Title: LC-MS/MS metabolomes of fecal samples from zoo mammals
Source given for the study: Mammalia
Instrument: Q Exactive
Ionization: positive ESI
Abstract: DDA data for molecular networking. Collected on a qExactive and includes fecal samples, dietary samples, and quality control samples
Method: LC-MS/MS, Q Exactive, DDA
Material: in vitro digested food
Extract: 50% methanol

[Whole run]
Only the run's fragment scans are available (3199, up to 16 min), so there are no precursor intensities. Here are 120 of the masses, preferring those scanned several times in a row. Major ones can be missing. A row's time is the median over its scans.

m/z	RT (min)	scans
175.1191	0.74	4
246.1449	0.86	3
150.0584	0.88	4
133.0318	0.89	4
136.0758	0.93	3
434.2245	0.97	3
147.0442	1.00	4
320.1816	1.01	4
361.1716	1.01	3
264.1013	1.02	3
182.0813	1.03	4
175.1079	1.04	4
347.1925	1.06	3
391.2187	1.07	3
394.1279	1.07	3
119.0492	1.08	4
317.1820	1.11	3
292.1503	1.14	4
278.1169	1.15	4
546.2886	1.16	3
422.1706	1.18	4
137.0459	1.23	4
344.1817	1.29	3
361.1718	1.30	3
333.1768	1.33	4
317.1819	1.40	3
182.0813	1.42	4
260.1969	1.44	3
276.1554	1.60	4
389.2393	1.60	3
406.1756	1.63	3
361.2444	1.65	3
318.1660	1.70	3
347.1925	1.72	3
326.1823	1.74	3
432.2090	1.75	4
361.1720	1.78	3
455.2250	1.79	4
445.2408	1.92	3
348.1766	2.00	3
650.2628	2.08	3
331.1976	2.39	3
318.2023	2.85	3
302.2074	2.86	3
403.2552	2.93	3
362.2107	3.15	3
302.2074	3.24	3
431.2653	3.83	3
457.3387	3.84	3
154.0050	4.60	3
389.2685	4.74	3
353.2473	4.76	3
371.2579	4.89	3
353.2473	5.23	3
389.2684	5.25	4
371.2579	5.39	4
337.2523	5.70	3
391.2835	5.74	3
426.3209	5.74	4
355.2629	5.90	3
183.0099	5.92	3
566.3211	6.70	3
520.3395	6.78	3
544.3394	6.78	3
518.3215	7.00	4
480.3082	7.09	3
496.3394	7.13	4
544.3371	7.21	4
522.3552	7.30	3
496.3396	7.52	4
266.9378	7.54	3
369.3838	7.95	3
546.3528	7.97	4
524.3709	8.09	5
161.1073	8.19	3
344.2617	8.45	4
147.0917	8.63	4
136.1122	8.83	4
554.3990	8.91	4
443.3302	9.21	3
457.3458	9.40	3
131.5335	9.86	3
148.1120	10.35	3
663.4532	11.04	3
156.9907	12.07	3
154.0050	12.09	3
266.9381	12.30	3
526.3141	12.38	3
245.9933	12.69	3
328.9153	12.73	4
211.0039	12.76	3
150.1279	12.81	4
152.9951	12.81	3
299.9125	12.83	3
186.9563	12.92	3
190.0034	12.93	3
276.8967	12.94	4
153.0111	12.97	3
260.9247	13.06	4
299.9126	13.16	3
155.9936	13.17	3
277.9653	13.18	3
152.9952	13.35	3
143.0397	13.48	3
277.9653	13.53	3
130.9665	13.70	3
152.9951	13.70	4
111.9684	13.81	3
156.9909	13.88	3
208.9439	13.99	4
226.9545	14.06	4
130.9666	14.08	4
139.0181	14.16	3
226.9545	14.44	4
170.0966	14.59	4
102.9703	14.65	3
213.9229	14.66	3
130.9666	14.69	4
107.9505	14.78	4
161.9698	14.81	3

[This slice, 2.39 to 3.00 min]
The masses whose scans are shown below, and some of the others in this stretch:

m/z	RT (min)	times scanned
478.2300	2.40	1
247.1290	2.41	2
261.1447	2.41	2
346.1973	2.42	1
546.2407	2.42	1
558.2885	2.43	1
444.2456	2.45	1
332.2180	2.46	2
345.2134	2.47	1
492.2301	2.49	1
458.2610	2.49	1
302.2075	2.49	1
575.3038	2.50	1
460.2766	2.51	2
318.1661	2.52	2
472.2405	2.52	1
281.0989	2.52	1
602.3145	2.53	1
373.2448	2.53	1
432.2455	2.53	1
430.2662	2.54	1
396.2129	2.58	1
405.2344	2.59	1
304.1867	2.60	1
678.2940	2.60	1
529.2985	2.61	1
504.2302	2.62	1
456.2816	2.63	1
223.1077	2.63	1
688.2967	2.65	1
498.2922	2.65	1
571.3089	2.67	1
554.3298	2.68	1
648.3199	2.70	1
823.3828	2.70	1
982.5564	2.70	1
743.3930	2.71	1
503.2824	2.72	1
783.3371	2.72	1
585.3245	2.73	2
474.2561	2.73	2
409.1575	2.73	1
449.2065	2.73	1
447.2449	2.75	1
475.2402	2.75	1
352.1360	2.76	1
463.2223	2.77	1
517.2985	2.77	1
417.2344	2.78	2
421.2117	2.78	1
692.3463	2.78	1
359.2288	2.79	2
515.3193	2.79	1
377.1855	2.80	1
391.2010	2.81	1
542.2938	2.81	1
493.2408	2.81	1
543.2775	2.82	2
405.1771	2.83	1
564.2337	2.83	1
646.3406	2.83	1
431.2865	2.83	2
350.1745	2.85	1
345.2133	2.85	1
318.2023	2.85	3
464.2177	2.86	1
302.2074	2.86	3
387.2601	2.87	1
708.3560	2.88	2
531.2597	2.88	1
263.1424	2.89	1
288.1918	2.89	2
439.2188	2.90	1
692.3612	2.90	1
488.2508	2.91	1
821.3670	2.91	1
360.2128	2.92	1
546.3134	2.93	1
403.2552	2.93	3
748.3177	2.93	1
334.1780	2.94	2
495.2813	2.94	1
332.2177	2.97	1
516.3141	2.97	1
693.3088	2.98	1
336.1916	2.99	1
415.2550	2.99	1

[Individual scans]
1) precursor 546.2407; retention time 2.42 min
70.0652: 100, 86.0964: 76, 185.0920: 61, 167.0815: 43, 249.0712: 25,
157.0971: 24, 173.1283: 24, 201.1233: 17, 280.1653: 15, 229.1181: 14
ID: Best ion formula, uncertain: C22H36N5O11+. This spectrum alone may not be enough to confirm it. Confidence 0.72.
Ranked candidates for C22H35N5O11 [M+H]+:
  14% CC(C)C(NC(=O)C(N)CC(=O)O)C(=O)N1CCCC1C(=O)NC(CO)C(=O)NC(CCC(=O)O)C(=O)O (in silico)
  86% none of these
Fragment ions:
  70.0652 = C4H8N+
  86.0964 = C5H12N+
  157.0971 = C7H13N2O2+
  167.0815 = C8H11N2O2+
  173.1283 = C8H17N2O2+
  185.0920 = C8H13N2O3+
  201.1233 = C9H17N2O3+
  229.1181 = C10H17N2O4+
  249.0712 = C8H13N2O7+
  280.1653 = C14H22N3O3+

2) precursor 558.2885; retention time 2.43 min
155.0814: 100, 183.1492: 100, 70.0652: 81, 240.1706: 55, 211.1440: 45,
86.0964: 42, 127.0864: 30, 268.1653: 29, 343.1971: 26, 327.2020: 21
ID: Fragments with one fitting formula: 155.0814 C7H11N2O2+, 127.0864 C6H11N2O+, 86.0964 C5H12N+, 70.0652 C4H8N+. Often a marker: 86.0964 (leucine or isoleucine immonium), 70.0652 (proline immonium); isomers are possible. Ranked ion formulas (unconfirmed): C23H40N7O9+, score 0.09. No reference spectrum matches.

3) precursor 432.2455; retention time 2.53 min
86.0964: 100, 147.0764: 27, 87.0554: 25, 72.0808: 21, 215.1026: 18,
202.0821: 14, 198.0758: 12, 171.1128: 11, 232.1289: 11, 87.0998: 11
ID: Likely formula C18H33N5O7 ([M+H]+, ion C18H34N5O7+). A better scan would help confirm this. Confidence 0.91.
Fragment ions:
  72.0808 = C4H10N+
  86.0964 = C5H12N+
  87.0554 = C3H7N2O+
  147.0764 = C5H11N2O3+
  171.1128 = C8H15N2O2+
  198.0758 = C9H12NO4+
  202.0821 = C7H12N3O4+
  215.1026 = C9H15N2O4+
  232.1289 = C9H18N3O4+

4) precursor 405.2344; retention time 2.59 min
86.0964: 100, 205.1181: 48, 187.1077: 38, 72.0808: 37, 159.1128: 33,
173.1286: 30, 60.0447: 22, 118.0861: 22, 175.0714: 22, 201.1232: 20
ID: Best ion formula, uncertain: C17H33N4O7+. Another ion of the same compound would help confirm this. Confidence 0.79.
Fragment ions:
  60.0447 = C2H6NO+
  72.0808 = C4H10N+
  86.0964 = C5H12N+
  118.0861 = C5H12NO2+
  159.1128 = C7H15N2O2+
  173.1286 = C8H17N2O2+
  175.0714 = C6H11N2O4+
  187.1077 = C8H15N2O3+
  201.1232 = C9H17N2O3+
  205.1181 = C8H17N2O4+

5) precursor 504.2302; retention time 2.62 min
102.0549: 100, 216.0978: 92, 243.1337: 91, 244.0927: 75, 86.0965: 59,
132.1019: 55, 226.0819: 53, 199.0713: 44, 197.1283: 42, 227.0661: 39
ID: Best ion formula, uncertain: C20H34N5O10+. Confidence 0.61.
Ranked candidates for C20H33N5O10 [M+H]+:
  7% CCC(C)C(NC(=O)C(CCC(=O)O)NC(=O)C(CCC(=O)O)NC(=O)CNC(=O)CN)C(=O)O
  3% CCC(C)C(NC(=O)CNC(=O)CNC(=O)C(CCC(=O)O)NC(=O)C(N)CCC(=O)O)C(=O)O
  90% none of these
Fragment ions:
  86.0965 = C5H12N+
  102.0549 = C4H8NO2+
  132.1019 = C6H14NO2+
  197.1283 = C10H17N2O2+
  199.0713 = C8H11N2O4+
  216.0978 = C8H14N3O4+
  226.0819 = C9H12N3O4+
  227.0661 = C9H11N2O5+
  243.1337 = C11H19N2O4+
  244.0927 = C9H14N3O5+

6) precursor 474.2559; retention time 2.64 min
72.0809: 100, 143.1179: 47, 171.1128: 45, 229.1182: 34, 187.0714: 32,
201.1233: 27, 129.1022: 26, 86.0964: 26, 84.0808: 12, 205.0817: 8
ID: Likely formula C20H35N5O8 ([M+H]+, ion C20H36N5O8+). Confidence 0.85. Class: Polypeptides. A better scan would help confirm this.
Fragment ions:
  72.0809 = C4H10N+
  84.0808 = C5H10N+
  86.0964 = C5H12N+
  129.1022 = C6H13N2O+
  143.1179 = C7H15N2O+
  171.1128 = C8H15N2O2+
  187.0714 = C7H11N2O4+
  201.1233 = C9H17N2O3+
  205.0817 = C7H13N2O5+
  229.1182 = C10H17N2O4+

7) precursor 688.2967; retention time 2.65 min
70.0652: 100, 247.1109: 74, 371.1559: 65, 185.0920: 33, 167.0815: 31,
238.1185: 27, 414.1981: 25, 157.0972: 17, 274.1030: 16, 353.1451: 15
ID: Fragments with one fitting formula: 167.0815 C8H11N2O2+, 157.0972 C7H13N2O2+, 70.0652 C4H8N+. Often a marker: 70.0652 (proline immonium); isomers are possible. No formula scored well. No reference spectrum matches.

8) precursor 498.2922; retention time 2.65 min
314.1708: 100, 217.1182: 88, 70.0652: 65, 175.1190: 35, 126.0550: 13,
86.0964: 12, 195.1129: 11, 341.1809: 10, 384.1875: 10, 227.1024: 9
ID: Fragments with one fitting formula: 126.0550 C6H8NO2+, 86.0964 C5H12N+, 70.0652 C4H8N+. Often a marker: 70.0652 (proline immonium); isomers are possible. No formula scored well. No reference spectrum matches.

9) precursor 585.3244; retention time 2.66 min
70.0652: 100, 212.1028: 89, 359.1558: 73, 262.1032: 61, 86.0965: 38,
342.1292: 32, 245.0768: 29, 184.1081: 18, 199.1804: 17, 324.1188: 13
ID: Likely formula C26H44N6O9 ([M+H]+, ion C26H45N6O9+). Confidence 1.00. Class: Polypeptides.
Fragment ions:
  70.0652 = C4H8N+
  86.0965 = C5H12N+
  184.1081 = C8H14N3O2+
  199.1804 = C11H23N2O+
  212.1028 = C9H14N3O3+
  245.0768 = C9H13N2O6+
  262.1032 = C9H16N3O6+
  324.1188 = C14H18N3O6+
  342.1292 = C14H20N3O7+
  359.1558 = C14H23N4O7+

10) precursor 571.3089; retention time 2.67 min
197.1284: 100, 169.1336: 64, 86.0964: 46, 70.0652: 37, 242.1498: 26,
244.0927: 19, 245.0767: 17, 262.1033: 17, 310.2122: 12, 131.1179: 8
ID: Best ion formula, uncertain: C25H43N6O9+. Confidence 0.57.
Ranked candidates for C25H42N6O9 [M+H]+:
  6% CC(C)CC(NC(=O)C(NC(=O)C1CCCN1)C(C)C)C(=O)NC(CCC(=O)O)C(=O)NC(CC(N)=O)C(=O)O (in silico)
  5% CC(C)CC(NC(=O)C(CCC(N)=O)NC(=O)C1CCCN1C(=O)C(N)C(C)C)C(=O)NC(CC(=O)O)C(=O)O
  89% none of these
Fragment ions:
  70.0652 = C4H8N+
  86.0964 = C5H12N+
  131.1179 = C6H15N2O+
  169.1336 = C9H17N2O+
  197.1284 = C10H17N2O2+
  242.1498 = C11H20N3O3+
  244.0927 = C9H14N3O5+
  245.0767 = C9H13N2O6+
  262.1033 = C9H16N3O6+
  310.2122 = C16H28N3O3+

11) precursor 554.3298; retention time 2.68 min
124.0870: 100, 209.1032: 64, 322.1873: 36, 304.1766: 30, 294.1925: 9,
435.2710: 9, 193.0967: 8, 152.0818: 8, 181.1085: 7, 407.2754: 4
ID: Likely formula C25H43N7O7 ([M+H]+, ion C25H44N7O7+). Confidence 0.77. Class: Polypeptides.
Fragment ions:
  124.0870 = C6H10N3+
  152.0818 = C7H10N3O+
  181.1085 = C8H13N4O+
  193.0967 = C10H13N2O2+
  209.1032 = C9H13N4O2+
  294.1925 = C14H24N5O2+
  304.1766 = C15H22N5O2+
  322.1873 = C15H24N5O3+
  435.2710 = C21H35N6O4+

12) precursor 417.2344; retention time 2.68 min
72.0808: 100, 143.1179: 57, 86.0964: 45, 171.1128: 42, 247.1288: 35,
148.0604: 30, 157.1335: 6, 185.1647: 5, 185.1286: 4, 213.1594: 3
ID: Likely formula C18H32N4O7 ([M+H]+, ion C18H33N4O7+). Confidence 1.00. Class: Polypeptides.
Ranked candidates for C18H32N4O7 [M+H]+:
  10% CC(C)CC(NC(=O)CN)C(=O)NC(C(=O)NC(CCC(=O)O)C(=O)O)C(C)C (in silico)
  3% CCC(C)C(NC(=O)CN)C(=O)NC(C(=O)NC(CCC(=O)O)C(=O)O)C(C)C (in silico)
  87% none of these
Fragment ions:
  72.0808 = C4H10N+
  86.0964 = C5H12N+
  143.1179 = C7H15N2O+
  148.0604 = C5H10NO4+
  157.1335 = C8H17N2O+
  171.1128 = C8H15N2O2+
  185.1286 = C9H17N2O2+
  185.1647 = C10H21N2O+
  247.1288 = C10H19N2O5+

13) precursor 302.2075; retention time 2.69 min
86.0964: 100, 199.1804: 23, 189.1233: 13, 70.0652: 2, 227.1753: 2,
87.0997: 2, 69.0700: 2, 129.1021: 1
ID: Likely formula C14H27N3O4 ([M+H]+, ion C14H28N3O4+). Confidence 0.95.
Fragment ions:
  86.0964 = C5H12N+
  189.1233 = C8H17N2O3+
  199.1804 = C11H23N2O+

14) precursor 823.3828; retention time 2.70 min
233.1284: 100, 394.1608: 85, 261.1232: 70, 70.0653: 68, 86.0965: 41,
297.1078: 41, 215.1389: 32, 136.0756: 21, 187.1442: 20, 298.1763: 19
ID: Fragments with one fitting formula: 136.0756 C8H10NO+, 86.0965 C5H12N+, 70.0653 C4H8N+. Often a marker: 136.0756 (tyrosine immonium), 86.0965 (leucine or isoleucine immonium), 70.0653 (proline immonium); isomers are possible. No formula scored well. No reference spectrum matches.

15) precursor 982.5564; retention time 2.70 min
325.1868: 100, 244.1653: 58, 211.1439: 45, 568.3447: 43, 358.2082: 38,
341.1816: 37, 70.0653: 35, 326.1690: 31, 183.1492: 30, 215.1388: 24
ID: [M+H]+ of C44H75N11O14; a weak lead is CC(C)CC(N)C(=O)NC(C(=O)NC(CCC(=O)O)C(=O)NC(C)C(=O)N1CCCC1C(=O)NC(CC(C)C)C(=O)NC(CC(N)=O)C(=O)N1CCCC1C(=O)NC(CCCCN)C(=O)O)C(C)O or something close to it. Confidence 0.51. Class: Polypeptides.
Ranked candidates for C44H75N11O14 [M+H]+:
  11% CC(C)CC(N)C(=O)NC(C(=O)NC(CCC(=O)O)C(=O)NC(C)C(=O)N1CCCC1C(=O)NC(CC(C)C)C(=O)NC(CC(N)=O)C(=O)N1CCCC1C(=O)NC(CCCCN)C(=O)O)C(C)O
  89% none of these
Fragment ions:
  70.0653 = C4H8N+
  183.1492 = C10H19N2O+
  211.1439 = C11H19N2O2+
  215.1388 = C10H19N2O3+
  244.1653 = C11H22N3O3+
  325.1868 = C15H25N4O4+
  326.1690 = C11H20N9O3+

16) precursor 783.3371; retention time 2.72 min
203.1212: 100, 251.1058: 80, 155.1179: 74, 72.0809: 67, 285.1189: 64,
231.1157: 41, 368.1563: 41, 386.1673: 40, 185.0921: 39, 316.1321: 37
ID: Fragments with one fitting formula: 155.1179 C8H15N2O+, 72.0809 C4H10N+. No formula scored well. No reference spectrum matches.

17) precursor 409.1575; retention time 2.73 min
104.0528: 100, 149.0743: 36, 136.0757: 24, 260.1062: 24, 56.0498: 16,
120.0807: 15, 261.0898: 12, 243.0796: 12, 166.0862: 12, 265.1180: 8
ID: [M+H]+ of C15H28N4O5S2; a weak lead is Met-Gln-Met, CSCCC(N)C(=O)NC(CCC(N)=O)C(=O)NC(CCSC)C(=O)O or something close to it. Confidence 0.52.
Fragment ions:
  56.0498 = C3H6N+
  104.0528 = C4H10NS+
  120.0807 = C8H10N+
  136.0757 = C8H10NO+
  149.0743 = C5H13N2OS+
  166.0862 = C9H12NO2+
  243.0796 = C10H15N2O3S+
  260.1062 = C10H18N3O3S+
  261.0898 = C10H17N2O4S+
  265.1180 = C13H17N2O4+

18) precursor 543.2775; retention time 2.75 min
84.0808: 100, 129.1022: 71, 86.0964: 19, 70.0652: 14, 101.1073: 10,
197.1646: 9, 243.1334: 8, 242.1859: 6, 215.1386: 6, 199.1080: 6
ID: Best ion formula, uncertain: C23H39N6O9+. Confidence 0.54.
Fragment ions:
  70.0652 = C4H8N+
  84.0808 = C5H10N+
  86.0964 = C5H12N+
  101.1073 = C5H13N2+
  129.1022 = C6H13N2O+
  197.1646 = C11H21N2O+
  199.1080 = C9H15N2O3+
  215.1386 = C10H19N2O3+
  242.1859 = C12H24N3O2+
  243.1334 = C11H19N2O4+

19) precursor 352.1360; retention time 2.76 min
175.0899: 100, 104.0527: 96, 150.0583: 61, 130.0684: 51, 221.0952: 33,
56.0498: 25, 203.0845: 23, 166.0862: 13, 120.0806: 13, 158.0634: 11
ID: [M+H]+ of C13H25N3O4S2; a weak lead is Met-Ala-Met, CSCCC(N)C(=O)NC(C)C(=O)NC(CCSC)C(=O)O or something close to it. Confidence 0.50. Class: Carboxylic acids and derivatives.
Ranked candidates for C13H25N3O4S2 [M+H]+:
  40% Met-Ala-Met, CSCCC(N)C(=O)NC(C)C(=O)NC(CCSC)C(=O)O
  60% none of these
Fragment ions:
  56.0498 = C3H6N+
  104.0527 = C4H10NS+
  120.0806 = C8H10N+
  130.0684 = C6H12NS+
  150.0583 = C5H12NO2S+
  158.0634 = C7H12NOS+
  166.0862 = C9H12NO2+
  175.0899 = C7H15N2OS+
  203.0845 = C8H15N2O2S+
  221.0952 = C8H17N2O3S+

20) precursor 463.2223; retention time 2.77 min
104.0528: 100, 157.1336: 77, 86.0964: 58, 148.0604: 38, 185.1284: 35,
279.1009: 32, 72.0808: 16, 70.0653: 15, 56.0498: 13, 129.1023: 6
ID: Likely formula C19H34N4O7S ([M+H]+, ion C19H35N4O7S+). Confidence 0.78.
Fragment ions:
  56.0498 = C3H6N+
  70.0653 = C4H8N+
  72.0808 = C4H10N+
  86.0964 = C5H12N+
  104.0528 = C4H10NS+
  129.1023 = C6H13N2O+
  148.0604 = C5H10NO4+
  157.1336 = C8H17N2O+
  185.1284 = C9H17N2O2+
  279.1009 = C10H19N2O5S+

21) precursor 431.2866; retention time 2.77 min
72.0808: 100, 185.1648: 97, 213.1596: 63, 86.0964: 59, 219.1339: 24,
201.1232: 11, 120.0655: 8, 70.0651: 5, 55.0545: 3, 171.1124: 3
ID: Likely formula C20H38N4O6 ([M+H]+, ion C20H39N4O6+). Confidence 0.98.
Fragment ions:
  70.0651 = C4H8N+
  72.0808 = C4H10N+
  86.0964 = C5H12N+
  120.0655 = C4H10NO3+
  185.1648 = C10H21N2O+
  201.1232 = C9H17N2O3+
  213.1596 = C11H21N2O2+
  219.1339 = C9H19N2O4+

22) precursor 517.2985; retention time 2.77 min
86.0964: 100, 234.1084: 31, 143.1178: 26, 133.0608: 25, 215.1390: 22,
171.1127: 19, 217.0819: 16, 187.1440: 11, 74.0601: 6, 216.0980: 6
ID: Best ion formula, uncertain: C22H41N6O8+. Confidence 0.73.
Fragment ions:
  74.0601 = C3H8NO+
  86.0964 = C5H12N+
  133.0608 = C4H9N2O3+
  143.1178 = C7H15N2O+
  171.1127 = C8H15N2O2+
  187.1440 = C9H19N2O2+
  215.1390 = C10H19N2O3+
  216.0980 = C8H14N3O4+
  217.0819 = C8H13N2O5+
  234.1084 = C8H16N3O5+

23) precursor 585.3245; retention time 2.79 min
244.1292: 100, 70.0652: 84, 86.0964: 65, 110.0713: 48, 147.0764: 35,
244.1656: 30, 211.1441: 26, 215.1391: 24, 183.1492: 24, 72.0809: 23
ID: Best ion formula, uncertain: C26H45N6O9+. Confidence 0.55.
Fragment ions:
  70.0652 = C4H8N+
  72.0809 = C4H10N+
  86.0964 = C5H12N+
  110.0713 = C5H8N3+
  147.0764 = C5H11N2O3+
  183.1492 = C10H19N2O+
  211.1441 = C11H19N2O2+
  215.1391 = C10H19N2O3+
  244.1292 = C10H18N3O4+
  244.1656 = C11H22N3O3+

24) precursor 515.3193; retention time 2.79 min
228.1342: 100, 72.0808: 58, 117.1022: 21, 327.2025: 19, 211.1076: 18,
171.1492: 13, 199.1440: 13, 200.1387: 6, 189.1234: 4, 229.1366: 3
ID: Likely formula C23H42N6O7 ([M+H]+, ion C23H43N6O7+). Confidence 0.89.
Fragment ions:
  72.0808 = C4H10N+
  117.1022 = C5H13N2O+
  171.1492 = C9H19N2O+
  189.1234 = C8H17N2O3+
  199.1440 = C10H19N2O2+
  200.1387 = C9H18N3O2+
  211.1076 = C10H15N2O3+
  228.1342 = C10H18N3O3+
  327.2025 = C15H27N4O4+

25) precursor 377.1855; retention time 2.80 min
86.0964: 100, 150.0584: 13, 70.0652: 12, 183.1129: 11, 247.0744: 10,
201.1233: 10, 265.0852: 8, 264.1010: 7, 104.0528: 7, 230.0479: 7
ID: Likely formula C15H28N4O5S ([M+H]+, ion C15H29N4O5S+). Confidence 0.80.
Ranked candidates for C15H28N4O5S [M+H]+:
  14% Ile-Asn-Met, CCC(C)C(N)C(=O)NC(CC(N)=O)C(=O)NC(CCSC)C(=O)O
  12% Leu-Asn-Met, CSCCC(NC(=O)C(CC(N)=O)NC(=O)C(N)CC(C)C)C(=O)O
  74% none of these
Fragment ions:
  70.0652 = C4H8N+
  86.0964 = C5H12N+
  104.0528 = C4H10NS+
  150.0584 = C5H12NO2S+
  183.1129 = C9H15N2O2+
  201.1233 = C9H17N2O3+
  230.0479 = C9H12NO4S+
  247.0744 = C9H15N2O4S+
  264.1010 = C9H18N3O4S+
  265.0852 = C9H17N2O5S+

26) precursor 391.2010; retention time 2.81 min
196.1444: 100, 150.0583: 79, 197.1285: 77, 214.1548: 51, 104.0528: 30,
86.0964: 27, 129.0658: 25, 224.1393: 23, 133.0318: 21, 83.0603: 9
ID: [M+H]+ of C16H30N4O5S; a weak lead is Gln-Leu-Met, CSCCC(NC(=O)C(CC(C)C)NC(=O)C(N)CCC(N)=O)C(=O)O or something close to it. Confidence 0.52. Class: Polypeptides.
Ranked candidates for C16H30N4O5S [M+H]+:
  18% Gln-Leu-Met, CSCCC(NC(=O)C(CC(C)C)NC(=O)C(N)CCC(N)=O)C(=O)O
  14% Gln-Ile-Met, CCC(C)C(NC(=O)C(N)CCC(N)=O)C(=O)NC(CCSC)C(=O)O
  68% none of these
Fragment ions:
  83.0603 = C4H7N2+
  86.0964 = C5H12N+
  104.0528 = C4H10NS+
  129.0658 = C5H9N2O2+
  133.0318 = C5H9O2S+
  150.0583 = C5H12NO2S+
  196.1444 = C10H18N3O+
  197.1285 = C10H17N2O2+
  214.1548 = C10H20N3O2+
  224.1393 = C11H18N3O2+

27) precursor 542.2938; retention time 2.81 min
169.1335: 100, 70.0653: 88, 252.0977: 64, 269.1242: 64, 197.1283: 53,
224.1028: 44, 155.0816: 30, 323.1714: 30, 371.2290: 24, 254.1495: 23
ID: Best ion formula, uncertain: C23H40N7O8+. This spectrum alone may not be enough to confirm it. Confidence 0.50.
Fragment ions:
  70.0653 = C4H8N+
  155.0816 = C7H11N2O2+
  169.1335 = C9H17N2O+
  197.1283 = C10H17N2O2+
  224.1028 = C10H14N3O3+
  252.0977 = C11H14N3O4+
  254.1495 = C12H20N3O3+
  269.1242 = C11H17N4O4+
  323.1714 = C15H23N4O4+
  371.2290 = C17H31N4O5+

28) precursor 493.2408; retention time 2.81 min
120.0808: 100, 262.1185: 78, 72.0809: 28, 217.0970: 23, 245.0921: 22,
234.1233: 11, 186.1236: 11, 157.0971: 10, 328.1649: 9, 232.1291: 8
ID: Likely formula C22H32N6O7 ([M+H]+, ion C22H33N6O7+). Confidence 0.80.
Ranked candidates for C22H32N6O7 [M+H]+:
  6% CC(C)C(NC(=O)C(CC(N)=O)NC(=O)C(N)Cc1ccccc1)C(=O)NC(CC(N)=O)C(=O)O (in silico)
  5% CC(C)C(NC(=O)C(CC(N)=O)NC(=O)C(CC(N)=O)NC(=O)C(N)Cc1ccccc1)C(=O)O (in silico)
  89% none of these
Fragment ions:
  72.0809 = C4H10N+
  120.0808 = C8H10N+
  157.0971 = C7H13N2O2+
  186.1236 = C8H16N3O2+
  217.0970 = C12H13N2O2+
  232.1291 = C9H18N3O4+
  234.1233 = C12H16N3O2+
  245.0921 = C13H13N2O3+
  262.1185 = C13H16N3O3+
  328.1649 = C18H22N3O3+

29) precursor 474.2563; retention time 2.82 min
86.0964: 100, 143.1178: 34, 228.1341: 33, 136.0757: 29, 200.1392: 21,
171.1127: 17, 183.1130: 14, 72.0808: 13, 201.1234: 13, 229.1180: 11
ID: Likely formula C20H35N5O8 ([M+H]+, ion C20H36N5O8+). Confidence 0.89. Class: Polypeptides.
Fragment ions:
  72.0808 = C4H10N+
  86.0964 = C5H12N+
  136.0757 = C8H10NO+
  143.1178 = C7H15N2O+
  171.1127 = C8H15N2O2+
  183.1130 = C9H15N2O2+
  200.1392 = C9H18N3O2+
  201.1234 = C9H17N2O3+
  228.1341 = C10H18N3O3+
  229.1180 = C10H17N2O4+

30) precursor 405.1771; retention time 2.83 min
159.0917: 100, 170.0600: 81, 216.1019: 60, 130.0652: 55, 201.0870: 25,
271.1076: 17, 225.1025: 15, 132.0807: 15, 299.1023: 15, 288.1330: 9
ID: [M+H]+ of C19H24N4O6; a weak lead is CC(NC(=O)C(CCC(=O)O)NC(=O)C(N)Cc1c[nH]c2ccccc12)C(=O)O or something close to it. Confidence 0.68. Class: Polypeptides.
Fragment ions:
  130.0652 = C9H8N+
  132.0807 = C9H10N+
  159.0917 = C10H11N2+
  170.0600 = C11H8NO+
  201.0870 = C8H13N2O4+
  216.1019 = C13H14NO2+
  225.1025 = C14H13N2O+
  271.1076 = C15H15N2O3+
  299.1023 = C16H15N2O4+

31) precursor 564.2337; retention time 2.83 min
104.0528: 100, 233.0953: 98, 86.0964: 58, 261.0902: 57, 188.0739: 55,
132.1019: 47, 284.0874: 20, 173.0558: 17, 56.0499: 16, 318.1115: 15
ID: Fragments with one fitting formula: 173.0558 C6H9N2O4+, 132.1019 C6H14NO2+, 86.0964 C5H12N+, 56.0499 C3H6N+. Often a marker: 86.0964 (leucine or isoleucine immonium); isomers are possible. No formula scored well. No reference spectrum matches.

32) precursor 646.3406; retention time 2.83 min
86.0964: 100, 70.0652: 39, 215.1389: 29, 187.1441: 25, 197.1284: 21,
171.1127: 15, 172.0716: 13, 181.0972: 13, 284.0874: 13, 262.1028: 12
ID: Fragments with one fitting formula: 172.0716 C6H10N3O3+, 171.1127 C8H15N2O2+, 86.0964 C5H12N+, 70.0652 C4H8N+. Often a marker: 86.0964 (leucine or isoleucine immonium), 70.0652 (proline immonium); isomers are possible. Ranked ion formulas (unconfirmed): C27H48N7O11+, score 0.18. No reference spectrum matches.

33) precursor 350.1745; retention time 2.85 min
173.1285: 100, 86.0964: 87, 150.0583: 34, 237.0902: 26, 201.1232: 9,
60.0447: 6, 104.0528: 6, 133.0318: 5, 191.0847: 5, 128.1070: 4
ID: [M+H]+ of C14H27N3O5S; a weak lead is Ile-Ser-Met, CCC(C)C(N)C(=O)NC(CO)C(=O)NC(CCSC)C(=O)O or something close to it. Confidence 0.53. Class: Polypeptides.
Fragment ions:
  60.0447 = C2H6NO+
  86.0964 = C5H12N+
  104.0528 = C4H10NS+
  128.1070 = C7H14NO+
  133.0318 = C5H9O2S+
  150.0583 = C5H12NO2S+
  173.1285 = C8H17N2O2+
  191.0847 = C7H15N2O2S+
  201.1232 = C9H17N2O3+
  237.0902 = C8H17N2O4S+

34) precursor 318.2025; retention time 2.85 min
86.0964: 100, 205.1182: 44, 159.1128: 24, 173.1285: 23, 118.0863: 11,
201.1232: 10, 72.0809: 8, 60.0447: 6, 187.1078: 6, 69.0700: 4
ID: Likely formula C14H27N3O5 ([M+H]+, ion C14H28N3O5+). Confidence 1.00. Class: Polypeptides.
Ranked candidates for C14H27N3O5 [M+H]+:
  44% Ile-Ser-Val, CCC(C)C(N)C(=O)NC(CO)C(=O)NC(C(=O)O)C(C)C
  56% none of these
Fragment ions:
  60.0447 = C2H6NO+
  72.0809 = C4H10N+
  86.0964 = C5H12N+
  118.0863 = C5H12NO2+
  159.1128 = C7H15N2O2+
  173.1285 = C8H17N2O2+
  187.1078 = C8H15N2O3+
  201.1232 = C9H17N2O3+
  205.1182 = C8H17N2O4+

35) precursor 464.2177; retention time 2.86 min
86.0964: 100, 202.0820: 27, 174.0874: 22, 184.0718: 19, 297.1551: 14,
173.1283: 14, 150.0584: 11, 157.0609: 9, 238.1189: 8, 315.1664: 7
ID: Likely formula C18H33N5O7S ([M+H]+, ion C18H34N5O7S+). Confidence 0.84. Class: Polypeptides.
Ranked candidates for C18H33N5O7S [M+H]+:
  10% CCC(C)C(NC(=O)C(CO)NC(=O)C(N)CC(N)=O)C(=O)NC(CCSC)C(=O)O (in silico)
  6% CSCCC(NC(=O)C(CC(C)C)NC(=O)C(CO)NC(=O)C(N)CC(N)=O)C(=O)O (in silico)
  84% none of these
Fragment ions:
  86.0964 = C5H12N+
  150.0584 = C5H12NO2S+
  157.0609 = C6H9N2O3+
  173.1283 = C8H17N2O2+
  174.0874 = C6H12N3O3+
  184.0718 = C7H10N3O3+
  202.0820 = C7H12N3O4+
  238.1189 = C11H16N3O3+
  297.1551 = C13H21N4O4+
  315.1664 = C13H23N4O5+

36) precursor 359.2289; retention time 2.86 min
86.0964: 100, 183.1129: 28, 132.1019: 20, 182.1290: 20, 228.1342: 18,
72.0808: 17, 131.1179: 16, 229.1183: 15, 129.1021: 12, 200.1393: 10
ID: [M+H]+ of C16H30N4O5; a weak lead is Gln-Val-Leu, CC(C)CC(NC(=O)C(NC(=O)C(N)CCC(N)=O)C(C)C)C(=O)O or something close to it. Confidence 0.51.
Ranked candidates for C16H30N4O5 [M+H]+:
  33% Gln-Val-Leu, CC(C)CC(NC(=O)C(NC(=O)C(N)CCC(N)=O)C(C)C)C(=O)O
  12% Gln-Val-Ile, CCC(C)C(NC(=O)C(NC(=O)C(N)CCC(N)=O)C(C)C)C(=O)O
  55% none of these
Fragment ions:
  72.0808 = C4H10N+
  86.0964 = C5H12N+
  129.1021 = C6H13N2O+
  131.1179 = C6H15N2O+
  132.1019 = C6H14NO2+
  182.1290 = C9H16N3O+
  183.1129 = C9H15N2O2+
  200.1393 = C9H18N3O2+
  228.1342 = C10H18N3O3+
  229.1183 = C10H17N2O4+

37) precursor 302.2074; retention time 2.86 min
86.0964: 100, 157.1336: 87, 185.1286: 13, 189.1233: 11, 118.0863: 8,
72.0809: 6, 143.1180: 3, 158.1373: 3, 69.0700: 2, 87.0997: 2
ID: [M+H]+ of C14H27N3O4; a weak lead is Ala-Ile-Val, CCC(C)C(NC(=O)C(C)N)C(=O)NC(C(=O)O)C(C)C or something close to it. Confidence 0.59.
Fragment ions:
  72.0809 = C4H10N+
  86.0964 = C5H12N+
  118.0863 = C5H12NO2+
  157.1336 = C8H17N2O+
  185.1286 = C9H17N2O2+
  189.1233 = C8H17N2O3+

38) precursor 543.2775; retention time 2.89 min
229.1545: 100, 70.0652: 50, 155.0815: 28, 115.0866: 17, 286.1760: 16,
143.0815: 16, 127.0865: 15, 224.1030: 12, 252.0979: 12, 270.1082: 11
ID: Fragments with one fitting formula: 155.0815 C7H11N2O2+, 143.0815 C6H11N2O2+, 127.0865 C6H11N2O+, 115.0866 C5H11N2O+, 70.0652 C4H8N+. Often a marker: 70.0652 (proline immonium); isomers are possible. Ranked ion formulas (unconfirmed): C23H39N6O9+, score 0.12. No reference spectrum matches.

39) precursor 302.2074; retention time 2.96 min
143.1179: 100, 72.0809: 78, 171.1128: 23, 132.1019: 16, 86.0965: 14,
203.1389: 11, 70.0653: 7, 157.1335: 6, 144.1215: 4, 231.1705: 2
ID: Likely formula C14H27N3O4 ([M+H]+, ion C14H28N3O4+). Confidence 0.99.
Ranked candidates for C14H27N3O4 [M+H]+:
  18% Ala-Val-Ile, CCC(C)C(NC(=O)C(NC(=O)C(C)N)C(C)C)C(=O)O
  12% Ala-Val-Leu, CC(C)CC(NC(=O)C(NC(=O)C(C)N)C(C)C)C(=O)O
  70% none of these
Fragment ions:
  70.0653 = C4H8N+
  72.0809 = C4H10N+
  86.0965 = C5H12N+
  132.1019 = C6H14NO2+
  143.1179 = C7H15N2O+
  157.1335 = C8H17N2O+
  171.1128 = C8H15N2O2+
  203.1389 = C9H19N2O3+

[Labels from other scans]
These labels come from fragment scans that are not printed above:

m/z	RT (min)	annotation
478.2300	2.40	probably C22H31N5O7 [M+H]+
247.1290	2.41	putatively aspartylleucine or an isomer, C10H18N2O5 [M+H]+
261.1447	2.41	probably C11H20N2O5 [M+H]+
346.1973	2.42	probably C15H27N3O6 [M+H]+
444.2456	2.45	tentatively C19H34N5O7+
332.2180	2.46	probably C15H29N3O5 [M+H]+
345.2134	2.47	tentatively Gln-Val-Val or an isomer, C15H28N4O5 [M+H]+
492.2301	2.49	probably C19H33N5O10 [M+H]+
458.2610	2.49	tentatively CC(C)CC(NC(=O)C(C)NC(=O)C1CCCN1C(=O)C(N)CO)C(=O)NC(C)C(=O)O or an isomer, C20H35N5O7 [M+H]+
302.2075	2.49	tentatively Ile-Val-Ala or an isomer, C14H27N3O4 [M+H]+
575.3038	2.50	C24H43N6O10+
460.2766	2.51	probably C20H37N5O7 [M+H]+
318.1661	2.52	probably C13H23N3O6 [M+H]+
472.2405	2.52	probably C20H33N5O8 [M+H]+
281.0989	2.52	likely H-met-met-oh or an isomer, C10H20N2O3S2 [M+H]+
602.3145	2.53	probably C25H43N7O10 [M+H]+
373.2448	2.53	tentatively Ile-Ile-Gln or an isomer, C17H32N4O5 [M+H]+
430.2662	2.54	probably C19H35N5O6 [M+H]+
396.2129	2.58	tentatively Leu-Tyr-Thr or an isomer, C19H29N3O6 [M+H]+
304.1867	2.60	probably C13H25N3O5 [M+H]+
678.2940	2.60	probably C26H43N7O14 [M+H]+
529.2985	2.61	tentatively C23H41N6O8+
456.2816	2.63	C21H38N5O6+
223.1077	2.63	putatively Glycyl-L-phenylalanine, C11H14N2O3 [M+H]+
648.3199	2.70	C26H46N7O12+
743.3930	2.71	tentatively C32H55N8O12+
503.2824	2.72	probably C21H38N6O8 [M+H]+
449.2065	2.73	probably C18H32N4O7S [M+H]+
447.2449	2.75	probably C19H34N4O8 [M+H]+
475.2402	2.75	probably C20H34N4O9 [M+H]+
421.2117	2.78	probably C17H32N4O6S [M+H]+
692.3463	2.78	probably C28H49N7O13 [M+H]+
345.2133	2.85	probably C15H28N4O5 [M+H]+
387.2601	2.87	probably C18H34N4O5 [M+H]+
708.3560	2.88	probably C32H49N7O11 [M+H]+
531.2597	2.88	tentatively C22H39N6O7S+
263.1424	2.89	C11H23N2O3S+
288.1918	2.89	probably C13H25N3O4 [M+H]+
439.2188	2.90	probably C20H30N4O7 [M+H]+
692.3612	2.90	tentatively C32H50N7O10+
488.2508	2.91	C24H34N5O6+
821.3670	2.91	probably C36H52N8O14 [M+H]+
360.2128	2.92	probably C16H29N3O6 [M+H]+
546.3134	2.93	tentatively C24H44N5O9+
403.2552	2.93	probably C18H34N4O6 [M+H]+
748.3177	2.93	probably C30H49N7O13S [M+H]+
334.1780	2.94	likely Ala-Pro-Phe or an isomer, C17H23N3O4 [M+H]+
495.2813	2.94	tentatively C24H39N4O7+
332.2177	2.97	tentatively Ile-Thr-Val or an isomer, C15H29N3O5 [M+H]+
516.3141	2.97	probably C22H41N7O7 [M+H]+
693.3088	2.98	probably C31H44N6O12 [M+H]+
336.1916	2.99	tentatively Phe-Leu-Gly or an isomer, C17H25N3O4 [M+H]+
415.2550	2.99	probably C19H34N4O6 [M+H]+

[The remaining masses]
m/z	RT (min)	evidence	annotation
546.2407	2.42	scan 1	tentatively C22H36N5O11+
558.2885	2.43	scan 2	not assigned
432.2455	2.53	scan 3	probably C18H33N5O7 [M+H]+
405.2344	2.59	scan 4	tentatively C17H33N4O7+
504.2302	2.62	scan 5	tentatively C20H34N5O10+
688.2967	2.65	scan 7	not assigned
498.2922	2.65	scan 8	not assigned
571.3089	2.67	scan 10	tentatively C25H43N6O9+
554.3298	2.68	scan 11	probably C25H43N7O7 [M+H]+
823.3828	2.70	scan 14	not assigned
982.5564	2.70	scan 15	tentatively CC(C)CC(N)C(=O)NC(C(=O)NC(CCC(=O)O)C(=O)NC(C)C(=O)N1CCCC1C(=O)NC(CC(C)C)C(=O)NC(CC(N)=O)C(=O)N1CCCC1C(=O)NC(CCCCN)C(=O)O)C(C)O or an isomer, C44H75N11O14 [M+H]+
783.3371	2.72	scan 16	not assigned
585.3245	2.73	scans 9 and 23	probably C26H44N6O9 [M+H]+
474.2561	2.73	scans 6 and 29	probably C20H35N5O8 [M+H]+
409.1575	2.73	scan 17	tentatively Met-Gln-Met or an isomer, C15H28N4O5S2 [M+H]+
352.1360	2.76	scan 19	tentatively Met-Ala-Met or an isomer, C13H25N3O4S2 [M+H]+
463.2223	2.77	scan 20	probably C19H34N4O7S [M+H]+
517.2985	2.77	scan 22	tentatively C22H41N6O8+
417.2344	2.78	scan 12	probably C18H32N4O7 [M+H]+
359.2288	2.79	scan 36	tentatively Gln-Val-Leu or an isomer, C16H30N4O5 [M+H]+
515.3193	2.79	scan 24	probably C23H42N6O7 [M+H]+
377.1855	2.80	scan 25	probably C15H28N4O5S [M+H]+
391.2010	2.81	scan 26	tentatively Gln-Leu-Met or an isomer, C16H30N4O5S [M+H]+
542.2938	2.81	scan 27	tentatively C23H40N7O8+
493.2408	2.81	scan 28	probably C22H32N6O7 [M+H]+
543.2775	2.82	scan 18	tentatively C23H39N6O9+
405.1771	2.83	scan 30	tentatively CC(NC(=O)C(CCC(=O)O)NC(=O)C(N)Cc1c[nH]c2ccccc12)C(=O)O or an isomer, C19H24N4O6 [M+H]+
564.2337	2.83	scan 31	not assigned
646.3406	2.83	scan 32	not assigned
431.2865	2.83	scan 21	probably C20H38N4O6 [M+H]+
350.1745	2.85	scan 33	tentatively Ile-Ser-Met or an isomer, C14H27N3O5S [M+H]+
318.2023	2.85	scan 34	probably C14H27N3O5 [M+H]+
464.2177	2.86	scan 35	probably C18H33N5O7S [M+H]+
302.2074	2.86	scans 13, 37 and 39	tentatively Ala-Ile-Val or an isomer, C14H27N3O4 [M+H]+